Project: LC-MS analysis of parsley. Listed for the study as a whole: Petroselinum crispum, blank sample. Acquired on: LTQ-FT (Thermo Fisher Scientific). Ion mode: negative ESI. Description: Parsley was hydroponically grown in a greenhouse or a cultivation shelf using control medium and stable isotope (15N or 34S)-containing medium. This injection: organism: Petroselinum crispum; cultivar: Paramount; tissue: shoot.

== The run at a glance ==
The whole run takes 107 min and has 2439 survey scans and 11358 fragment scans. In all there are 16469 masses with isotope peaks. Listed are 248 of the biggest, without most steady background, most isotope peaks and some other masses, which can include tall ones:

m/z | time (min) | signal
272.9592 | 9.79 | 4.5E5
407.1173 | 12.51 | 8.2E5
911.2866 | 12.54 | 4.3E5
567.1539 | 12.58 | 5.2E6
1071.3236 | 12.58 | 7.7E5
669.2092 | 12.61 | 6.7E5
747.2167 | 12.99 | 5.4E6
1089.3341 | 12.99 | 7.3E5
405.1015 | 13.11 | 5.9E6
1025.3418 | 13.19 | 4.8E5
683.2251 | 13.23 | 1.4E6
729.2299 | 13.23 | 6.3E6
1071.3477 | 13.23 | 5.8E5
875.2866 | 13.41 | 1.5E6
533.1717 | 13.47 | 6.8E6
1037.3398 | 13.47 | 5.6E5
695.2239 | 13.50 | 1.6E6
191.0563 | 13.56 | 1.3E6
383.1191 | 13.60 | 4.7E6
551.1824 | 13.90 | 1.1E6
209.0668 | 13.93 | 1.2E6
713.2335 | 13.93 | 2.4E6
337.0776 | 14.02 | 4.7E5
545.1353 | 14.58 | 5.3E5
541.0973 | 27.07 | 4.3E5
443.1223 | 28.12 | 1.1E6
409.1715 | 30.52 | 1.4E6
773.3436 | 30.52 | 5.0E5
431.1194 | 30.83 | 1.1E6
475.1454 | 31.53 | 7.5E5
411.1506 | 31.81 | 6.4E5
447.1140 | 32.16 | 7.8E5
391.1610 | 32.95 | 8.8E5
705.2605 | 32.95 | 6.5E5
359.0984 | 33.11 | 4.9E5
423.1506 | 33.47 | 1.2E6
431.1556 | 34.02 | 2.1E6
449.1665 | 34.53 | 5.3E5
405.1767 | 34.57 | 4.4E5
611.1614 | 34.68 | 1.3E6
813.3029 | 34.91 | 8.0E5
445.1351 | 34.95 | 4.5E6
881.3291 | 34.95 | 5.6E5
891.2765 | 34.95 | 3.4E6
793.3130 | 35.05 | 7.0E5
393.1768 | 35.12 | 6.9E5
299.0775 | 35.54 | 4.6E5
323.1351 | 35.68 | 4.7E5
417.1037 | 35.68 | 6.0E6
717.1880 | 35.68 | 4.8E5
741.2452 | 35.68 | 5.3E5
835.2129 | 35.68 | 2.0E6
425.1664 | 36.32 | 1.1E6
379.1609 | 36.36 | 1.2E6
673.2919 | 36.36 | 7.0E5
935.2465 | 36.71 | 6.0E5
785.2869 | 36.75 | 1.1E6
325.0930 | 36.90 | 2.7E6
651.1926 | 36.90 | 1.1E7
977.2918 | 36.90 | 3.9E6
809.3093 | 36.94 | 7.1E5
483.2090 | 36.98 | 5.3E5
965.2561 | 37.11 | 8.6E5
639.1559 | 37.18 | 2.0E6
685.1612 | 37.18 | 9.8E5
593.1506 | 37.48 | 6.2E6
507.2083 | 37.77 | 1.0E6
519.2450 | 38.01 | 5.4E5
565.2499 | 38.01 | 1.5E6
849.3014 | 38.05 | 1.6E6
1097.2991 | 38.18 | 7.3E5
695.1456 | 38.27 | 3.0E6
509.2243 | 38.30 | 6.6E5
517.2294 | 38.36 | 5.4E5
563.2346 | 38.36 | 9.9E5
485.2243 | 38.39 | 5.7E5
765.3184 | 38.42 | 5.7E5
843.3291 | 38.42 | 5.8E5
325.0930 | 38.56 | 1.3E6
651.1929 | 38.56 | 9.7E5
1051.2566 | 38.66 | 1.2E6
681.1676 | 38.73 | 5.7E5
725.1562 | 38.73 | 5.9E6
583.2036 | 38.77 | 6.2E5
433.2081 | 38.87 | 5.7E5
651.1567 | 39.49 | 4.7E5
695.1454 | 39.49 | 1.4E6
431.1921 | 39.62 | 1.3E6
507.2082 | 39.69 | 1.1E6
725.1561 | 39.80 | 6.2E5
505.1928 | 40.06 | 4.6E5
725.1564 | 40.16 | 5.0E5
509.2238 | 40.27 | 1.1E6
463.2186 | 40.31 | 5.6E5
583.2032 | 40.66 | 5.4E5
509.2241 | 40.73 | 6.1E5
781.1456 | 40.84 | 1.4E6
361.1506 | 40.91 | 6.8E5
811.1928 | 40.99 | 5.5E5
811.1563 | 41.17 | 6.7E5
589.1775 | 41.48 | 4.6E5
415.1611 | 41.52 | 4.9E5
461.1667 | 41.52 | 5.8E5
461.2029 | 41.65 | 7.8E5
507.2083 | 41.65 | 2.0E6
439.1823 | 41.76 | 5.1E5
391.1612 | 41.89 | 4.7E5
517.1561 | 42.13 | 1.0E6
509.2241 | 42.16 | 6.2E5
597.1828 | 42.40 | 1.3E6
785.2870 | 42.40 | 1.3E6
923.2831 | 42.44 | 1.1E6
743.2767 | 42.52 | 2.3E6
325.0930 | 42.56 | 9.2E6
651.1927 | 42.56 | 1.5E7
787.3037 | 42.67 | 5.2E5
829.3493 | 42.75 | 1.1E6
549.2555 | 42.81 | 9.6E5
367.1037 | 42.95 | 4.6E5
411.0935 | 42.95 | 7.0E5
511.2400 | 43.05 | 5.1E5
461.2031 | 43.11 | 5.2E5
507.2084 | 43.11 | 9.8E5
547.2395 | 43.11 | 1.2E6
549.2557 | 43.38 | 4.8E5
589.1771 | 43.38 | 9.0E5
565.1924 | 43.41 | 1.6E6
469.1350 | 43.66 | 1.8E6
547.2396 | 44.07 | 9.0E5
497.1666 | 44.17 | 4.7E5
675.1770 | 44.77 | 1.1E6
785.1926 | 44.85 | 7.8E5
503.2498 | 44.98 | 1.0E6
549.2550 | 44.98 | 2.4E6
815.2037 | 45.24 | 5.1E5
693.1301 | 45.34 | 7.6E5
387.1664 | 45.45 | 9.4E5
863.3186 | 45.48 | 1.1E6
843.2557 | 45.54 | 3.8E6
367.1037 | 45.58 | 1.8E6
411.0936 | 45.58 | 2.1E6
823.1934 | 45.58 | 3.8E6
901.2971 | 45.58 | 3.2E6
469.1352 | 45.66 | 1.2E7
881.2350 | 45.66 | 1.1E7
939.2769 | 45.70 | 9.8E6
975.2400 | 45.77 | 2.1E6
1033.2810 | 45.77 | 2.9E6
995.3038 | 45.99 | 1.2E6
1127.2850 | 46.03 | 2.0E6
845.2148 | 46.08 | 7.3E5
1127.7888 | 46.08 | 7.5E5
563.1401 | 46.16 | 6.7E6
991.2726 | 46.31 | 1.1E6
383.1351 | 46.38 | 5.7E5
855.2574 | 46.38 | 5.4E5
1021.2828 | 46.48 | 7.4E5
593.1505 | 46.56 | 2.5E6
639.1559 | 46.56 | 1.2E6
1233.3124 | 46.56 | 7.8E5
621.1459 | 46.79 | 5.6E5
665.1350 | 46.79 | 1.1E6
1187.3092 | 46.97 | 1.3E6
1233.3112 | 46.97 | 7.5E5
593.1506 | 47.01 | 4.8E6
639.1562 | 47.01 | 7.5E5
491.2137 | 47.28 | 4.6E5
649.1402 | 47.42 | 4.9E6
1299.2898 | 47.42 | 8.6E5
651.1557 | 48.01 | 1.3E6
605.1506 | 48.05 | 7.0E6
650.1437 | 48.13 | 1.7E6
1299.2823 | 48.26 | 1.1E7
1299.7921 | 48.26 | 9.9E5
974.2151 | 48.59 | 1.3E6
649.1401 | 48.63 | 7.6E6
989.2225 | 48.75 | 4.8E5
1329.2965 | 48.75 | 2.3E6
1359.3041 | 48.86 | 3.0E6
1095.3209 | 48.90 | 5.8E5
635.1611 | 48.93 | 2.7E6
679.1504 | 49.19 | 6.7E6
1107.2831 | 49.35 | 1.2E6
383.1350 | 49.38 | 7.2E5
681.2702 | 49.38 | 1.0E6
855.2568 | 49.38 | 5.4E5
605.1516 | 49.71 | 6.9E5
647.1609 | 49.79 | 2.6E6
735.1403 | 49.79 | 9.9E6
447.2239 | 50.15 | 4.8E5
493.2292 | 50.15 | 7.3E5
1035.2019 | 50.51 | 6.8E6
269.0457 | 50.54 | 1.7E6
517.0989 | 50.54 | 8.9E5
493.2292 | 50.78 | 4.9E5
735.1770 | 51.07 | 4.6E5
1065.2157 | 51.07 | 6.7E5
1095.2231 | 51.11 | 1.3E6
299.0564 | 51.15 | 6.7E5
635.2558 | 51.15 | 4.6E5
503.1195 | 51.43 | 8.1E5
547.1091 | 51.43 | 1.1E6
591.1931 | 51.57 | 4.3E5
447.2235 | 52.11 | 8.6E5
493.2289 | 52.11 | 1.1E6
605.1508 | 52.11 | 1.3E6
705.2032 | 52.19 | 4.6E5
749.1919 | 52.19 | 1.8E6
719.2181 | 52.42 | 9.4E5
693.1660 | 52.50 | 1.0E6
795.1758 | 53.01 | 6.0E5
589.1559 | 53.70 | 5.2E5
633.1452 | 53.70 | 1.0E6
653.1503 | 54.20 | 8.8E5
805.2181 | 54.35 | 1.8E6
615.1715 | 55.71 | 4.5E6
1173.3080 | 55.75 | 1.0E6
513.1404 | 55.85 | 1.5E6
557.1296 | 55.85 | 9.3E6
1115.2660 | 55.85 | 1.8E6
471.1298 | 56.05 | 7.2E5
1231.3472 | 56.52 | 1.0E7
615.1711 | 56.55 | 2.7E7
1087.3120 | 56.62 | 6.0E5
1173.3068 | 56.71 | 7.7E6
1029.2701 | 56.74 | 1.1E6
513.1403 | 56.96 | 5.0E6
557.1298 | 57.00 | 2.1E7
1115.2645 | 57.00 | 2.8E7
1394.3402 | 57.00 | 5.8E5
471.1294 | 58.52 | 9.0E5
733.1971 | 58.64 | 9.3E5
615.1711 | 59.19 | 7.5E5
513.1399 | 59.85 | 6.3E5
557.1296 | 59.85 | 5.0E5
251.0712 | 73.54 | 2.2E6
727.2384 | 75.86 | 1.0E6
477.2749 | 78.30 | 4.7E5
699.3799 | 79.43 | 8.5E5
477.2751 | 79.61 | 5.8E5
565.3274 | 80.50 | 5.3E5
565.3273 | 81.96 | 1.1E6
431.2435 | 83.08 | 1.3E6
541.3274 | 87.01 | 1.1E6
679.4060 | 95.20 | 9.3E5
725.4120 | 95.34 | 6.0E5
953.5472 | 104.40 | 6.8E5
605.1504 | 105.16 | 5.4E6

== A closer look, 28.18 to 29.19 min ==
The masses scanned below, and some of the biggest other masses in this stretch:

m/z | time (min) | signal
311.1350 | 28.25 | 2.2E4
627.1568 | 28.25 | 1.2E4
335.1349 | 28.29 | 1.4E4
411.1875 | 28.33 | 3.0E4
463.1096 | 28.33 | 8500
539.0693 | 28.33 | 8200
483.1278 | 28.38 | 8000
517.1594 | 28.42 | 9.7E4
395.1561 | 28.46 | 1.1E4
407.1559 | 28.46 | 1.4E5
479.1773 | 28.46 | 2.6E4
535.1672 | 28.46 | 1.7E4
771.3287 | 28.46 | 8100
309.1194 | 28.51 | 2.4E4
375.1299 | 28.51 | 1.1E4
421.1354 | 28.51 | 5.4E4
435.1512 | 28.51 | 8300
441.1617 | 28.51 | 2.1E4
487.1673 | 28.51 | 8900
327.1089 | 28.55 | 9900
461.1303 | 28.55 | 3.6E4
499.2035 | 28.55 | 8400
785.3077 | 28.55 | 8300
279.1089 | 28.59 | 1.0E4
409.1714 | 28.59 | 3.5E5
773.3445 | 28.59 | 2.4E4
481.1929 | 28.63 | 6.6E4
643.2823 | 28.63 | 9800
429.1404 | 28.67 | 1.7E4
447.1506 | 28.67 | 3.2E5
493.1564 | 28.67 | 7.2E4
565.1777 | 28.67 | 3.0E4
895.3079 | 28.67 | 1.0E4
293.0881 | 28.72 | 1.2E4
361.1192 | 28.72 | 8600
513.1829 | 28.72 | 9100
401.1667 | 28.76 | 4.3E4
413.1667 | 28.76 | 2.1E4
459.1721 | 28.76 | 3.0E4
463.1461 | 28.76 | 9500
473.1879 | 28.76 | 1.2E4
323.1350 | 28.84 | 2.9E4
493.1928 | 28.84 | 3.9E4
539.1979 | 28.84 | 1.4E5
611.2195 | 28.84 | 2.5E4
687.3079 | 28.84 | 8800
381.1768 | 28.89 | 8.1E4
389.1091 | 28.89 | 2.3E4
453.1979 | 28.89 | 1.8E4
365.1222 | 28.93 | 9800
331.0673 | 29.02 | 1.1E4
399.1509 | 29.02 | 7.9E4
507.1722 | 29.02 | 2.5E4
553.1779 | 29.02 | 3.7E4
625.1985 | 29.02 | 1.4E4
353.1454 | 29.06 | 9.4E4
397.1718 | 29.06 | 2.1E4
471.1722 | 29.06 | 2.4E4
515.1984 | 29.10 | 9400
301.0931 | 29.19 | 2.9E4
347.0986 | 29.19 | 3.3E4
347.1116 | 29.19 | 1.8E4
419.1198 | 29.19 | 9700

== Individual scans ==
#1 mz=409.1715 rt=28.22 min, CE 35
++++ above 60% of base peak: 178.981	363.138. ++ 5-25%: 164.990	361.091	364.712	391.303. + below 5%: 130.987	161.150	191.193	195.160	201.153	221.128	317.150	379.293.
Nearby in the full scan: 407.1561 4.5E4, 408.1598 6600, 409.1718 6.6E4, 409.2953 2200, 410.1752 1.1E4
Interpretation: Best ion formula, uncertain: C17H29O11-. A better scan would help confirm this. Some main peaks are unassigned, so the spectrum may be mixed.

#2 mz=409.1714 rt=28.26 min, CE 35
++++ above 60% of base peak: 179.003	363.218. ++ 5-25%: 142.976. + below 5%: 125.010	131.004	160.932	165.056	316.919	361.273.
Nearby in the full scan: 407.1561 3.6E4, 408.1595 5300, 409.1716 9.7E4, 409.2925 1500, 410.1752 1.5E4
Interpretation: Best ion formula, uncertain: C17H29O11-. A better scan would help confirm this. Some main peaks are unassigned, so the spectrum may be mixed.

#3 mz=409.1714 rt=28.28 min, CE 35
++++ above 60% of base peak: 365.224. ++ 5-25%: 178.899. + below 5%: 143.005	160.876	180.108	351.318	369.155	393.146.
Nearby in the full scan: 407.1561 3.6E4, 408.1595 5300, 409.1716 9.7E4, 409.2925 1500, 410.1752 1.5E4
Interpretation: Best ion formula, uncertain: C17H29O11-. A better scan would help confirm this. Some main peaks are unassigned, so the spectrum may be mixed.

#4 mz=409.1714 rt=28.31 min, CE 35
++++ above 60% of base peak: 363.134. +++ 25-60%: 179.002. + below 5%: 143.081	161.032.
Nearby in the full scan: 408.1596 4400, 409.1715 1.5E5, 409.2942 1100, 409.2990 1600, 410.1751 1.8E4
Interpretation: Best ion formula, uncertain: C17H29O11-. A better scan would help confirm this. Some main peaks are unassigned, so the spectrum may be mixed.

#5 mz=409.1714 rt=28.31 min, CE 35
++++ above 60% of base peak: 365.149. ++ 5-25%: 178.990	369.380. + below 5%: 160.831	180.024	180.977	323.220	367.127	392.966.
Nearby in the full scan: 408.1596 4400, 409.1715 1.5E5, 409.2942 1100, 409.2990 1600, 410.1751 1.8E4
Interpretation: Best ion formula, uncertain: C17H29O11-. A better scan would help confirm this. Some main peaks are unassigned, so the spectrum may be mixed.

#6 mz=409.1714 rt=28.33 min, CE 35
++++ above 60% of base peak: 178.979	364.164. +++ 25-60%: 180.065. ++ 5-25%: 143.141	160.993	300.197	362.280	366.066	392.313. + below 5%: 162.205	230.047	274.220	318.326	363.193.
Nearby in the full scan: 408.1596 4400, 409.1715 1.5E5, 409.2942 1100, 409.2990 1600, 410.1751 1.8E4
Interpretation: Best ion formula, uncertain: C17H29O11-. A better scan would help confirm this. Some main peaks are unassigned, so the spectrum may be mixed.

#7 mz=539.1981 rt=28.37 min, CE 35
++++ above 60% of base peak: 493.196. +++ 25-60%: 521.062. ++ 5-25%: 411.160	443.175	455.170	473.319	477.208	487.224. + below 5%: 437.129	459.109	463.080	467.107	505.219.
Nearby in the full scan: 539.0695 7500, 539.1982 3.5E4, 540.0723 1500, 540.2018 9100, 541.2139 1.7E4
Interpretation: Best ion formula, uncertain: C22H35O15-. A better scan would help confirm this.

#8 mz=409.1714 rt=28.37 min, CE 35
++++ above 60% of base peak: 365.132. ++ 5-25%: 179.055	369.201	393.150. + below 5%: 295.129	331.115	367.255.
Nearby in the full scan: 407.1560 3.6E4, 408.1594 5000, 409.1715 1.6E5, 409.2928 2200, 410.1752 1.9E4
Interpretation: Best ion formula, uncertain: C17H29O11-. A better scan would help confirm this. Some main peaks are unassigned, so the spectrum may be mixed.

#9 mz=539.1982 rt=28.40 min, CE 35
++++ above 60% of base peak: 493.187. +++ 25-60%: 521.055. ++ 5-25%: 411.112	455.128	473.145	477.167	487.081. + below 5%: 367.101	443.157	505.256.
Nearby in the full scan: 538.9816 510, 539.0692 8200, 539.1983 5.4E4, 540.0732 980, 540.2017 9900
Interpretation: Best ion formula, uncertain: C22H35O15-. A better scan would help confirm this.

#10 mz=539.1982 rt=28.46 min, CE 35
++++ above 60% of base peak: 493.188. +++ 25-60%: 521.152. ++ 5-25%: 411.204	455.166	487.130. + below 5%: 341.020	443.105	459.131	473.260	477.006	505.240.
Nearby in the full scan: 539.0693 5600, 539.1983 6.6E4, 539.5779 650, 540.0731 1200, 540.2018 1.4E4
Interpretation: Best ion formula, uncertain: C22H35O15-. A better scan would help confirm this.

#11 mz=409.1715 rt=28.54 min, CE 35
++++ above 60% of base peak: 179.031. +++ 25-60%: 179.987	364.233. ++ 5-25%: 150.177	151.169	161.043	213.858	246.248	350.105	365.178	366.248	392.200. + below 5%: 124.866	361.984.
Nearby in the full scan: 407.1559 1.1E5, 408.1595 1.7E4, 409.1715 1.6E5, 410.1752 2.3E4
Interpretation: Best ion formula, uncertain: C17H29O11-. A better scan would help confirm this. Some main peaks are unassigned, so the spectrum may be mixed.

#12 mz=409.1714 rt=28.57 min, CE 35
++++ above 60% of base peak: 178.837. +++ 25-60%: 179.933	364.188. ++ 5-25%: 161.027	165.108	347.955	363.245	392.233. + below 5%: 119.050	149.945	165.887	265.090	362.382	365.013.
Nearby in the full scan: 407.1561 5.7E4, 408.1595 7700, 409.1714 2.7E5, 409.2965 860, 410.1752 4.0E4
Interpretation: Best ion formula, uncertain: C17H29O11-. A better scan would help confirm this. Some main peaks are unassigned, so the spectrum may be mixed.

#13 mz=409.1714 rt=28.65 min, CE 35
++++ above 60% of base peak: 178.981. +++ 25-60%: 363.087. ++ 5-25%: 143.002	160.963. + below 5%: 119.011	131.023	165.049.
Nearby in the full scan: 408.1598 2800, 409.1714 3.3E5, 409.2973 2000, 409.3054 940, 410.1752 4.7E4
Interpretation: Best ion formula, uncertain: C17H29O11-. A better scan would help confirm this. Some main peaks are unassigned, so the spectrum may be mixed.

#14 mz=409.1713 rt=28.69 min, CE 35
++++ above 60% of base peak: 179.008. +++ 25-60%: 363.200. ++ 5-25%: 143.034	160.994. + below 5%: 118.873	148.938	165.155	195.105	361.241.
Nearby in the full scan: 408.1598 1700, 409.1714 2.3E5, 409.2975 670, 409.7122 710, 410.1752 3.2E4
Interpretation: Best ion formula, uncertain: C17H29O11-. A better scan would help confirm this. Some main peaks are unassigned, so the spectrum may be mixed.

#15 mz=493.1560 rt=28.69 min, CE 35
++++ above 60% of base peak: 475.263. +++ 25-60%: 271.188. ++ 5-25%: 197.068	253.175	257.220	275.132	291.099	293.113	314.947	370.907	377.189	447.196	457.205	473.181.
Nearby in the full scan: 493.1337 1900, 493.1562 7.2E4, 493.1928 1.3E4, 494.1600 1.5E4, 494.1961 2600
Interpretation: Best ion formula, uncertain: C20H29O14-. A better scan would help confirm this. Some main peaks are unassigned, so the spectrum may be mixed.

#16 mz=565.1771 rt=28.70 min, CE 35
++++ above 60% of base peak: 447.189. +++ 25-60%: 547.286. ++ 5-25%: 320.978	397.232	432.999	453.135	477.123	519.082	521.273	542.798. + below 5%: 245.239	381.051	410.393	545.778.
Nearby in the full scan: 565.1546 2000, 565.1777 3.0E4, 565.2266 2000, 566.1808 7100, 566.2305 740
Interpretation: Best ion formula, uncertain: C23H33O16-.
Peak formulas, by exact mass: 447.189: C20H31O11-

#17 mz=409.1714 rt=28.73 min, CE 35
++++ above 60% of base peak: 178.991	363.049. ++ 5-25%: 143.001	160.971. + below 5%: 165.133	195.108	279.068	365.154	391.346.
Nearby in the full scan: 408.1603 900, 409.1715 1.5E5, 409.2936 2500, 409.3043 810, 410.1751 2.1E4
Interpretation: Best ion formula, uncertain: C17H29O11-. A better scan would help confirm this. Some main peaks are unassigned, so the spectrum may be mixed.

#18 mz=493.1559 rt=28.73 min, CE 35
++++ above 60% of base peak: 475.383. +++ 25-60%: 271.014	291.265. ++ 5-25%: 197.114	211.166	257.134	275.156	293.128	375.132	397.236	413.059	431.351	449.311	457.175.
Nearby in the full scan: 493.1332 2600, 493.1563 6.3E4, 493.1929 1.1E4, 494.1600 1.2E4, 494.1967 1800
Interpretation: Best ion formula, uncertain: C20H29O14-. A better scan would help confirm this. Some main peaks are unassigned, so the spectrum may be mixed.

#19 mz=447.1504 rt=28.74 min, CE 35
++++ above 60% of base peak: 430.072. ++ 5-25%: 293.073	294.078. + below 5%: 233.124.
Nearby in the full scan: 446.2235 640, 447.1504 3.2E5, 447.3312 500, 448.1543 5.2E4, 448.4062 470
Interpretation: Elutes with scan 15, and together they fit one molecule, C19H28O12, as [M+HCOO]- there and [M-H]- here. So this ion is probably C19H27O12-.

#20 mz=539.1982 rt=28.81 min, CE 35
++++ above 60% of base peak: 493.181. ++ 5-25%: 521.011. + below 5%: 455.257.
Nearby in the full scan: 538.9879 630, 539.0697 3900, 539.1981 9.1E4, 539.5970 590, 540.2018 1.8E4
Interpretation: Tentative formulas, best first: C35H27N2O4- 0.16.

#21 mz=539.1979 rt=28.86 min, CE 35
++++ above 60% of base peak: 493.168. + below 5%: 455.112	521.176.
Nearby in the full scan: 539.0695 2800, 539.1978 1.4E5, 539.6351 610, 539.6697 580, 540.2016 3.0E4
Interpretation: Tentative formulas, best first: C35H27N2O4- 0.19.

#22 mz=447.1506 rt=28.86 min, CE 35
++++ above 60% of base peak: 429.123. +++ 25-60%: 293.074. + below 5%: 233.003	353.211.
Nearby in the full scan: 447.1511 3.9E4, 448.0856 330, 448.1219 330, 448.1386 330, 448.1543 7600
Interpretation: Elutes with scan 15, and the two masses fit one molecule, C19H28O12, as [M+HCOO]- there and [M-H]- here. The ion is then C19H27O12-.

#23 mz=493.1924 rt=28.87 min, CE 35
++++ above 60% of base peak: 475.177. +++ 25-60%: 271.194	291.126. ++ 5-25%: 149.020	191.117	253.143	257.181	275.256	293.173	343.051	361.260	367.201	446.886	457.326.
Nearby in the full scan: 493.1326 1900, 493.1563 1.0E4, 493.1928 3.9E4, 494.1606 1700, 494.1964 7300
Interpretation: Best ion formula, uncertain: C21H33O13-. This ion alone may not settle the call.

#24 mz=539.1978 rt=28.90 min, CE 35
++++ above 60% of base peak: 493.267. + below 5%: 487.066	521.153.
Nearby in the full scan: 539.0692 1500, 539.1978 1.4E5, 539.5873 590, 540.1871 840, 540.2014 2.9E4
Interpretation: Best ion formula, uncertain: C22H35O15-. A better scan would help confirm this. Some main peaks are unassigned, so the spectrum may be mixed.

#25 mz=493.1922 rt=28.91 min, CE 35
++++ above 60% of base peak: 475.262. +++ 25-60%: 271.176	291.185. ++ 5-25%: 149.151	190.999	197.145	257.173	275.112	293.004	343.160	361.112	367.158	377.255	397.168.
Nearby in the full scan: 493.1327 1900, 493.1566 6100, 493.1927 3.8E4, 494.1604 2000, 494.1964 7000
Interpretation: Best ion formula, uncertain: C21H33O13-. This ion alone may not settle the call. Some main peaks are unassigned, so the spectrum may be mixed.

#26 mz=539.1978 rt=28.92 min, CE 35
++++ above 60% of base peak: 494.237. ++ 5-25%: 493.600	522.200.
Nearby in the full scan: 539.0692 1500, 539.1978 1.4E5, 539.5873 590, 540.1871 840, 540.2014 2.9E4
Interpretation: Best ion formula, uncertain: C22H35O15-. Some main peaks are unassigned, so the spectrum may be mixed.

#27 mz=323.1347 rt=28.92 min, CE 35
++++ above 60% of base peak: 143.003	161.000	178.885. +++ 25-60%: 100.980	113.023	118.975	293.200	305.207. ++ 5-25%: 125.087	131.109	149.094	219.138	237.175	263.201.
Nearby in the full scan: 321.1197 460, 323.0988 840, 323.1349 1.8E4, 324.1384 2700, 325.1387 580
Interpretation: Best ion formula, uncertain: C13H23O9-. A better scan would help confirm this. Some main peaks are unassigned, so the spectrum may be mixed.

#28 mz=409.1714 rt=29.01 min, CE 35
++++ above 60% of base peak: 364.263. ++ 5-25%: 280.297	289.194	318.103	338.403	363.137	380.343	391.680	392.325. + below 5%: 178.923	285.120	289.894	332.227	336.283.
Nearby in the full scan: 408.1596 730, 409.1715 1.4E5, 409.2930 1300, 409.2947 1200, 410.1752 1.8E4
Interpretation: Best ion formula, uncertain: C17H29O11-. A better scan would help confirm this. Some main peaks are unassigned, so the spectrum may be mixed.

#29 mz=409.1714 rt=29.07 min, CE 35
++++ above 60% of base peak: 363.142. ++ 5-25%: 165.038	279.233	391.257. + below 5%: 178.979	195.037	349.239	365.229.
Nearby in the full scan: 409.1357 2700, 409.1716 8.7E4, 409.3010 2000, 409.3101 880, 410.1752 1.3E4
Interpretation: Composition C17H29O11-; not identified further. A better scan would help confirm this. Some main peaks are unassigned, so the spectrum may be mixed.

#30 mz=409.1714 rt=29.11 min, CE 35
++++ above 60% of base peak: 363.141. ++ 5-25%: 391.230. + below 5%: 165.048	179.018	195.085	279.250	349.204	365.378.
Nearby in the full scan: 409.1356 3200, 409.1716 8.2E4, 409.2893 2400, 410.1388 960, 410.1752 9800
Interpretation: Composition C17H29O11-; not identified further. A better scan would help confirm this. Some main peaks are unassigned, so the spectrum may be mixed.

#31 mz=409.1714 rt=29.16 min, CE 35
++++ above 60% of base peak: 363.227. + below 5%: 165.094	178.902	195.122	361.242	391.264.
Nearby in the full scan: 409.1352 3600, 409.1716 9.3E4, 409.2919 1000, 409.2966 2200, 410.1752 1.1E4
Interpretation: Composition C17H29O11-; not identified further. A better scan would help confirm this. Some main peaks are unassigned, so the spectrum may be mixed.

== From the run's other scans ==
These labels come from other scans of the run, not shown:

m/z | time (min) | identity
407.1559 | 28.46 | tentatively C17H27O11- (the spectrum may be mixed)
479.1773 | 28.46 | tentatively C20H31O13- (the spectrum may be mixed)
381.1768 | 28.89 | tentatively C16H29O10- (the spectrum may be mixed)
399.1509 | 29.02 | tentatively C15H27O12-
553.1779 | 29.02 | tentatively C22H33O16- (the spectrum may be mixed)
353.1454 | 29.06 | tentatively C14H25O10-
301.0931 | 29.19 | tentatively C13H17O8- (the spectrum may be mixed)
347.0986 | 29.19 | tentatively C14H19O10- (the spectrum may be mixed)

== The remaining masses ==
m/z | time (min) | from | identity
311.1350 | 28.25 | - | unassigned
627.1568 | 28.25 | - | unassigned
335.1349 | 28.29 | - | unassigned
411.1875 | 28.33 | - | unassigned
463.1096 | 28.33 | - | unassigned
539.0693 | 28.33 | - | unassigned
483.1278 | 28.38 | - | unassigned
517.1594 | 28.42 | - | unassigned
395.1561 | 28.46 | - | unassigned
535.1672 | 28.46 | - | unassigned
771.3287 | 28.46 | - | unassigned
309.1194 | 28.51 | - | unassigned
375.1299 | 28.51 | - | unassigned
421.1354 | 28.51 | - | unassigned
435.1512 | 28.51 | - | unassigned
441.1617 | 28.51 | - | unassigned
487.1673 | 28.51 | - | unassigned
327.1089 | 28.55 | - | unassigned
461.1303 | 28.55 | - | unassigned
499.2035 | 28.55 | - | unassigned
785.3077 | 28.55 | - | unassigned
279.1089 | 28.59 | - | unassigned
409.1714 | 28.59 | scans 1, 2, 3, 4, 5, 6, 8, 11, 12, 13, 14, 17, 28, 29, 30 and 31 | tentatively C17H29O11- (the spectrum may be mixed)
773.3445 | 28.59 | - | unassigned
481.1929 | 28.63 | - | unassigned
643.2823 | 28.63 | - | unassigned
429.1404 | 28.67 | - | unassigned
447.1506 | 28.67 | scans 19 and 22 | tentatively C19H27O12- (the spectrum may be mixed), which with 493.1564 and 895.3079 fits [M-H]- of C19H28O12
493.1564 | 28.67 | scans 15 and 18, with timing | probably [M+HCOO]- of the molecule that gives 447.1506 (tentatively C19H28O12)
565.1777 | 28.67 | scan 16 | tentatively C23H33O16-
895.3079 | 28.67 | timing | probably [2M-H]- of the molecule that gives 447.1506 (tentatively C19H28O12)
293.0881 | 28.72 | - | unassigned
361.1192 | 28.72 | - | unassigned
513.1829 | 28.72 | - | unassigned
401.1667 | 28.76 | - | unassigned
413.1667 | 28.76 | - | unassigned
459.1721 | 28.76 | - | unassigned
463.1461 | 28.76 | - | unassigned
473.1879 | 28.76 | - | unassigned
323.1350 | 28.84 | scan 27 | tentatively C13H23O9- (the spectrum may be mixed)
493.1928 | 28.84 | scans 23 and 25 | tentatively C21H33O13-
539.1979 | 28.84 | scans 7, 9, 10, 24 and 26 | tentatively C22H35O15-
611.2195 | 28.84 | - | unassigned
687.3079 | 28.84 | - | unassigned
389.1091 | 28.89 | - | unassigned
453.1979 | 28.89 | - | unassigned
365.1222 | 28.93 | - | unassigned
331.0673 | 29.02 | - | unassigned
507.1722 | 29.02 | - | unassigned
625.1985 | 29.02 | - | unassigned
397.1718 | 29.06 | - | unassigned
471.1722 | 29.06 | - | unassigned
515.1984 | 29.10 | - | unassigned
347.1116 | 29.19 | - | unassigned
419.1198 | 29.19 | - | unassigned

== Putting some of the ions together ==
- At 28.67 min, 3 masses probably come from one molecule, C19H28O12: 447.1506 [M-H]-, 493.1564 [M+HCOO]- and 895.3079 [2M-H]-.